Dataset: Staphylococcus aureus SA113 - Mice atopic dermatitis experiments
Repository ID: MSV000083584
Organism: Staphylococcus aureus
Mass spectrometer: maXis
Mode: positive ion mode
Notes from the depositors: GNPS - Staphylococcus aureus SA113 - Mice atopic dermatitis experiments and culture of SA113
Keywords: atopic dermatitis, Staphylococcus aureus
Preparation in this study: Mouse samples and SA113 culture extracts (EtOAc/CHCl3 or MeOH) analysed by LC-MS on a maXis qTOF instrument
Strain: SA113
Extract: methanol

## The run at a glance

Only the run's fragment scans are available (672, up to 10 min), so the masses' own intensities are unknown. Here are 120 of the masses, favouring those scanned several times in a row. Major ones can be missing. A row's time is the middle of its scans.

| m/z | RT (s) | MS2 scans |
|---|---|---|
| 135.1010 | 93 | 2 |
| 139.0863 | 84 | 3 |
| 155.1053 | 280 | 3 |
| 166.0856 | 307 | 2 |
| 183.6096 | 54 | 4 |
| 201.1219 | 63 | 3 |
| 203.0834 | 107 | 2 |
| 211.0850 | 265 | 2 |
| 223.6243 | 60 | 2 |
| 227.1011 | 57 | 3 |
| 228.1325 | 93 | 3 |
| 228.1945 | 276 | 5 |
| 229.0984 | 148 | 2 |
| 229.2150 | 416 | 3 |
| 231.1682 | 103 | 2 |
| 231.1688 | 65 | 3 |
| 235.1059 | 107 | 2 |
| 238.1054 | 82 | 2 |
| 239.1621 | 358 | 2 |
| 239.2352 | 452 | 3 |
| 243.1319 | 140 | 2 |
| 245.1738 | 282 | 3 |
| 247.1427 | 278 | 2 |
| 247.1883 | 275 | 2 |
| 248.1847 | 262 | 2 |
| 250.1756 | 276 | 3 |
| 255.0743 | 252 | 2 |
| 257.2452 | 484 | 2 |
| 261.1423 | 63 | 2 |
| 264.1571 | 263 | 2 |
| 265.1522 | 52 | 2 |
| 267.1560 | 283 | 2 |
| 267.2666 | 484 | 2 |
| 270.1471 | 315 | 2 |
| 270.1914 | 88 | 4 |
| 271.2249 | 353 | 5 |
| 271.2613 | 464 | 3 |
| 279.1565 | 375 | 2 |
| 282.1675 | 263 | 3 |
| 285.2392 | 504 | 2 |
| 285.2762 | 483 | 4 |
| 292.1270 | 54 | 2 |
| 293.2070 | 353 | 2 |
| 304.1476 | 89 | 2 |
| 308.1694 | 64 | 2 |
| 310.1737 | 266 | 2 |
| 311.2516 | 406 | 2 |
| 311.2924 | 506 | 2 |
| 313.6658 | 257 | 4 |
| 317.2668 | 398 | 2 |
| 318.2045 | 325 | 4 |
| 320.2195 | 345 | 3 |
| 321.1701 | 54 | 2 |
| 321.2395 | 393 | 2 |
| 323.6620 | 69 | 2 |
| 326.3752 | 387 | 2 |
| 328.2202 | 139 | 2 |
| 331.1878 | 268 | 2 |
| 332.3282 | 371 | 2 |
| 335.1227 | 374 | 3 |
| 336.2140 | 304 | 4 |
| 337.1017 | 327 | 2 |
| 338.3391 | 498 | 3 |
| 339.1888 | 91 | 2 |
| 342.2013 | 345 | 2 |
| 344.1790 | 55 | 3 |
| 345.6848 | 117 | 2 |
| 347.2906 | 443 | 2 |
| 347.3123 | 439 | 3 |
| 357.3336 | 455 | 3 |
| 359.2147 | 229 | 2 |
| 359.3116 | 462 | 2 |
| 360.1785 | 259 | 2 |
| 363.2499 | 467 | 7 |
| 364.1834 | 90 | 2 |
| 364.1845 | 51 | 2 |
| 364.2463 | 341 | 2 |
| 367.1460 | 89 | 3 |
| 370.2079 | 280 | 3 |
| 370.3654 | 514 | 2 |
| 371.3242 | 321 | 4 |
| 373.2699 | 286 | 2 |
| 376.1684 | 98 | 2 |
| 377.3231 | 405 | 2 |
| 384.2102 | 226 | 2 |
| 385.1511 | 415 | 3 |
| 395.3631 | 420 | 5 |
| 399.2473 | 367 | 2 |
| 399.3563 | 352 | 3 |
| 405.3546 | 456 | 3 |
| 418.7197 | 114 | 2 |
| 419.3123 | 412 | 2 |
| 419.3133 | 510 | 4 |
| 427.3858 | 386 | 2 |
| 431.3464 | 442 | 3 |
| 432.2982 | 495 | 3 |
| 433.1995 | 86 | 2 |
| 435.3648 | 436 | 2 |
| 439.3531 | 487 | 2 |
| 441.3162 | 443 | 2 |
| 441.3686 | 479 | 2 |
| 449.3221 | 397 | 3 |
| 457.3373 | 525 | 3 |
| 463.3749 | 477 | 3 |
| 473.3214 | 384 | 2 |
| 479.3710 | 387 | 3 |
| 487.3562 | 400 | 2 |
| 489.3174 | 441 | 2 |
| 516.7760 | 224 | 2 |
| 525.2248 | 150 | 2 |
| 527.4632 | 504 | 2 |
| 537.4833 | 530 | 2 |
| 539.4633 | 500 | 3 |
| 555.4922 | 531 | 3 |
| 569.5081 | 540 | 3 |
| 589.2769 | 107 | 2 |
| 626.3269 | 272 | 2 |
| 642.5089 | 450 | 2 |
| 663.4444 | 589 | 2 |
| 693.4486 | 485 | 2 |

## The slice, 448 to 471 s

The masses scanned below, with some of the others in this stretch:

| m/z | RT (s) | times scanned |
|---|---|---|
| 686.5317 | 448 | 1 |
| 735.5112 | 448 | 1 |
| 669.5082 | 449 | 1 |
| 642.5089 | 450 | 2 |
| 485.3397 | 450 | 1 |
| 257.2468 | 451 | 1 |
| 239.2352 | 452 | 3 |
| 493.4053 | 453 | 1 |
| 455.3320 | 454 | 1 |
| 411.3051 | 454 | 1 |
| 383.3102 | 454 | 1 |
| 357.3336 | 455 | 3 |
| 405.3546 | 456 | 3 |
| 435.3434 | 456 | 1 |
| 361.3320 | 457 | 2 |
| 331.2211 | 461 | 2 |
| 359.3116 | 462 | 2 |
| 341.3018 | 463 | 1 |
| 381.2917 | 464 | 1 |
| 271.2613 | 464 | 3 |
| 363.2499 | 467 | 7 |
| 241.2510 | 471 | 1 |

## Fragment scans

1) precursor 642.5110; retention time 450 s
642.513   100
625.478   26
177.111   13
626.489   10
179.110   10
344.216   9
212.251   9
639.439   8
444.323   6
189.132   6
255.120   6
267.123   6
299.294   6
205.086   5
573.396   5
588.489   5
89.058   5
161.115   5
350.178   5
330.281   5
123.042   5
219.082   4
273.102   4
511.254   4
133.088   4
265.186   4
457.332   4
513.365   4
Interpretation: Tentative composition C33H72NO10+. The call may need more than this one scan.

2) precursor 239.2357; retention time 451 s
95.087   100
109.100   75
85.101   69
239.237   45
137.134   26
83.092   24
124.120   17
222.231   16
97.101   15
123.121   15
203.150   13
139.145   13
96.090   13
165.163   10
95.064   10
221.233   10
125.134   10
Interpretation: Likely formula C16H32O2 ([M+H-H2O]+, ion C16H31O+). Estimated probability 0.89. Likely class: Fatty Acyls. This scan alone may not settle the call.
Peaks:
- m/z 239.237 precursor
- m/z 165.163 C12H21+ loss of C4H10O
- m/z 137.134 C10H17+ loss of C6H14O
- m/z 125.134 C9H17+ loss of C7H14O
- m/z 97.101 C7H13+ loss of C9H18O
- m/z 95.087 C7H11+ loss of C9H20O
- m/z 85.101 C6H13+ loss of C10H18O

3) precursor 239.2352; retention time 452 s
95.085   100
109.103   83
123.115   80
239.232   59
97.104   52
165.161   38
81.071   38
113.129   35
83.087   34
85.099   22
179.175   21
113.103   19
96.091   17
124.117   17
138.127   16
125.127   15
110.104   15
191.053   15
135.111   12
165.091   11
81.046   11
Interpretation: Unknown.

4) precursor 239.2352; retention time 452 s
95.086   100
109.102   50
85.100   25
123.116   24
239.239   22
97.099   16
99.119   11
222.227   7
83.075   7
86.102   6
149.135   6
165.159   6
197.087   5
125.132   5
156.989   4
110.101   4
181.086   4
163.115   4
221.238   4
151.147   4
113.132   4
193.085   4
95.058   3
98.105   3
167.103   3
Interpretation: Ion formula C16H31O+; adduct and structure open. Estimated probability 1.00. Likely class: Fatty Acyls.
Peaks:
- m/z 239.239 precursor
- m/z 125.132 C9H17+ loss of C7H14O
- m/z 123.116 C9H15+ loss of C7H16O
- m/z 109.102 C8H13+ loss of C8H18O
- m/z 95.086 C7H11+ loss of C9H20O
- m/z 85.100 C6H13+ loss of C10H18O

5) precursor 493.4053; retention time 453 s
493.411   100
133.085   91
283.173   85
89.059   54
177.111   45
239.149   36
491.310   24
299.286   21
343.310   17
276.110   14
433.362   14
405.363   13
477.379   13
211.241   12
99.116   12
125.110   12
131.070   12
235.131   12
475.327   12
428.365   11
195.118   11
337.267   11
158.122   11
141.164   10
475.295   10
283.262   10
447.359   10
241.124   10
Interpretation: Small ions: 141.164 C10H21+, 99.116 C7H15+, 89.059 C4H9O2+. Ranked ion formulas (unconfirmed): C27H57O7+ 0.47.

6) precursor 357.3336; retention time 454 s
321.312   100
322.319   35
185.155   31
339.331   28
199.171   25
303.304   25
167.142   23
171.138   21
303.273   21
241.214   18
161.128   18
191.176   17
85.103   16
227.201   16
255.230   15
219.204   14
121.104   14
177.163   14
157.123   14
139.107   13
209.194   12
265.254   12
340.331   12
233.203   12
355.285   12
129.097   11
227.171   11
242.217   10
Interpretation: Tentative composition C22H45O3+.

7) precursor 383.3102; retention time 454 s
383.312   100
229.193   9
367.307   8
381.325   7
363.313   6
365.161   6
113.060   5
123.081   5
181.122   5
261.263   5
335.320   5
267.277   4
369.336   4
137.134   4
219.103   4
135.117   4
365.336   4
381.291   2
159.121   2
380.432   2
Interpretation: Tentative composition C21H44NaO4+. This ion alone may not settle the call.

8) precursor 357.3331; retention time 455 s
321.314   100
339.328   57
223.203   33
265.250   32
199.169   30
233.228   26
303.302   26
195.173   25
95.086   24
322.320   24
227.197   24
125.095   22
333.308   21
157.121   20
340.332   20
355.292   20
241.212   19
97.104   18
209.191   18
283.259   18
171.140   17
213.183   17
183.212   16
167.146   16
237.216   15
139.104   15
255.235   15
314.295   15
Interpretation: Tentative composition C22H45O3+.

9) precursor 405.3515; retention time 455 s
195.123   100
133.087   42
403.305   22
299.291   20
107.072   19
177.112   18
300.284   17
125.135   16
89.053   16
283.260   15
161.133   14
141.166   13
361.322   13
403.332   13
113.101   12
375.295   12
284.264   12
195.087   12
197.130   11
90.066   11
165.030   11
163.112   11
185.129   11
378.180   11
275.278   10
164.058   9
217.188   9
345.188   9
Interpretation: Tentative composition C23H49O5+. This scan alone may not settle the call.

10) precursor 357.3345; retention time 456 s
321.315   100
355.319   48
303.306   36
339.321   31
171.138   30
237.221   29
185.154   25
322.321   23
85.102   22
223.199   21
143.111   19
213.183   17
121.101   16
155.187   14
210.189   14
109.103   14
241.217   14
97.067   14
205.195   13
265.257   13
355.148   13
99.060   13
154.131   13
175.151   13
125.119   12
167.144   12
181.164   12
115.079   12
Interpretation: Tentative composition C22H45O3+.

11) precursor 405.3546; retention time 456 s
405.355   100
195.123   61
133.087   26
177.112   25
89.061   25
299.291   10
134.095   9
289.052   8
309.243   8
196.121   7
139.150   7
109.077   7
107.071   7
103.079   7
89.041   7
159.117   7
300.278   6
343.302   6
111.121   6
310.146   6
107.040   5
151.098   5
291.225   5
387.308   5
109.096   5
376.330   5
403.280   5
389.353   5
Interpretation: Likely formula C23H48O5 ([M+H]+, ion C23H49O5+). Estimated probability 0.87.
Peaks:
- m/z 405.355 precursor
- m/z 195.123 C8H19O5+
- m/z 159.117 C12H15+
- m/z 151.098 C6H15O4+
- m/z 139.150 C10H19+
- m/z 107.071 C4H11O3+

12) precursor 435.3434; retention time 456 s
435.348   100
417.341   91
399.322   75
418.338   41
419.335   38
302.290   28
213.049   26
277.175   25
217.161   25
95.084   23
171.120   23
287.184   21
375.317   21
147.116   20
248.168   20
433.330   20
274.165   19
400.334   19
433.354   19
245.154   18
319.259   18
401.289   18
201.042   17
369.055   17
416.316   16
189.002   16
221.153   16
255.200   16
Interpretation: Tentative composition C27H47O4+. Much of the strong signal is not assigned to this ion.

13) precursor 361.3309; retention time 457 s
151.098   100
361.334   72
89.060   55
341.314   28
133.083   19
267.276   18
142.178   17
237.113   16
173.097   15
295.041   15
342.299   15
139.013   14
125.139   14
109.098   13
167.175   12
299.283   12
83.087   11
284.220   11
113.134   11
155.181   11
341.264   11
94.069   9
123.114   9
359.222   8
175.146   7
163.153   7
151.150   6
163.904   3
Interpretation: Tentatively 2-[2-(2-pentadecoxyethoxy)ethoxy]ethanol, CCCCCCCCCCCCCCCOCCOCCOCCO or a related isomer (C21H44O4, [M+H]+).

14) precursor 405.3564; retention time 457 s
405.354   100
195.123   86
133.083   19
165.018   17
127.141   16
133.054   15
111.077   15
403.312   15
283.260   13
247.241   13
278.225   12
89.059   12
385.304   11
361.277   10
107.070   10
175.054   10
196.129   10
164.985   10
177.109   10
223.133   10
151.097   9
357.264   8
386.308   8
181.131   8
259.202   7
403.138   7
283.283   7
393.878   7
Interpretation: Tentative composition C23H49O5+. This scan alone may not settle the call.

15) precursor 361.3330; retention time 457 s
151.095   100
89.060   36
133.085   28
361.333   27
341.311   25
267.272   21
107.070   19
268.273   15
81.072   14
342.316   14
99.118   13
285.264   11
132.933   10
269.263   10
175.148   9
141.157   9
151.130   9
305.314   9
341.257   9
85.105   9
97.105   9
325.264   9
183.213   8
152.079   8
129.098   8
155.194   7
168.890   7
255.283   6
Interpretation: Small ions: 107.070 C4H11O3+, 99.118 C7H15+, 89.060 C4H9O2+, 81.072 C6H9+.

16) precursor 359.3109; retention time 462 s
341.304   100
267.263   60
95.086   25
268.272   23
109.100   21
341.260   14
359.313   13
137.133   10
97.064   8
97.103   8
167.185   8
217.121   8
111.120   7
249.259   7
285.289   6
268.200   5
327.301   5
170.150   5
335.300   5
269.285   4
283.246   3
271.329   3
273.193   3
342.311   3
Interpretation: A weak lead: MG 18:0, C21H42O4, [M+H]+. This scan alone may not settle the call. Estimated probability 0.60.
Peaks:
- m/z 359.313 precursor
- m/z 341.304 C21H41O3+ loss of H2O
- m/z 269.285 C18H37O+ loss of C3H6O3
- m/z 249.259 C18H33+
- m/z 137.133 C10H17+
- m/z 109.100 C8H13+
- m/z 97.064 C6H9O+
- m/z 95.086 C7H11+

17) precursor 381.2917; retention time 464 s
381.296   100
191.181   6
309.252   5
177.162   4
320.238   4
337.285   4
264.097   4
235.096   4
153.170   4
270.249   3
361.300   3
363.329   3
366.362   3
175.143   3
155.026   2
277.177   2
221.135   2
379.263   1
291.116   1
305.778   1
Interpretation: Elutes with scan 16, and together they fit one molecule, C21H42O4, as [M+H]+ there and [M+Na]+ here. So this ion is probably C21H42NaO4+.

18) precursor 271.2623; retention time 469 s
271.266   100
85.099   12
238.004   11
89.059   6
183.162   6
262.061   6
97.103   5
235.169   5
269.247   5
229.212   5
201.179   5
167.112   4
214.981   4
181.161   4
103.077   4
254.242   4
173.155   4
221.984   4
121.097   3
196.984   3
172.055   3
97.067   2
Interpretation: Small ions: 103.077 C5H11O2+, 89.059 C4H9O2+.

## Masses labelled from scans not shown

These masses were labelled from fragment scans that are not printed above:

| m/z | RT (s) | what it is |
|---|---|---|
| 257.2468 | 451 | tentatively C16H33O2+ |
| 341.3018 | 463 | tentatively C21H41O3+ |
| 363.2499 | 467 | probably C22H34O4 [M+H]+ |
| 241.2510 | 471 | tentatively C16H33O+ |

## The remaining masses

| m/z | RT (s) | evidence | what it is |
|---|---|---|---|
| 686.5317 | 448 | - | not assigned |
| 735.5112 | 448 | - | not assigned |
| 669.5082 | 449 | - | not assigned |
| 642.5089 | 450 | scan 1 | tentatively C33H72NO10+ |
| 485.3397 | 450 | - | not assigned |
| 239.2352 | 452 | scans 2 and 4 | probably C16H32O2 [M+H-H2O]+ |
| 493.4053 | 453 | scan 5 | not assigned |
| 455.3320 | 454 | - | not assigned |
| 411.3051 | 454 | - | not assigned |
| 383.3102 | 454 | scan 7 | tentatively C21H44NaO4+ |
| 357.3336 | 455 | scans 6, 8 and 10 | tentatively C22H45O3+ |
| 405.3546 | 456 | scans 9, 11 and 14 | probably C23H48O5 [M+H]+ |
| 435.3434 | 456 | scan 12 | tentatively C27H47O4+ (the spectrum may be mixed) |
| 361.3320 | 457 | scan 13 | tentatively 2-[2-(2-pentadecoxyethoxy)ethoxy]ethanol or an isomer, C21H44O4 [M+H]+, usually a lab contaminant |
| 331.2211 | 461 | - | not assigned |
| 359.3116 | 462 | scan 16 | tentatively MG 18:0, C21H42O4 [M+H]+ |
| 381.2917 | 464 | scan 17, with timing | probably [M+Na]+ of the molecule that gives 359.3116 (tentatively MG 18:0) |
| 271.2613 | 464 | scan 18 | not assigned |

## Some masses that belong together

- At 462 s, 2 masses probably come from one molecule, tentatively MG 18:0 (C21H42O4): 359.3116 [M+H]+ and 381.2917 [M+Na]+.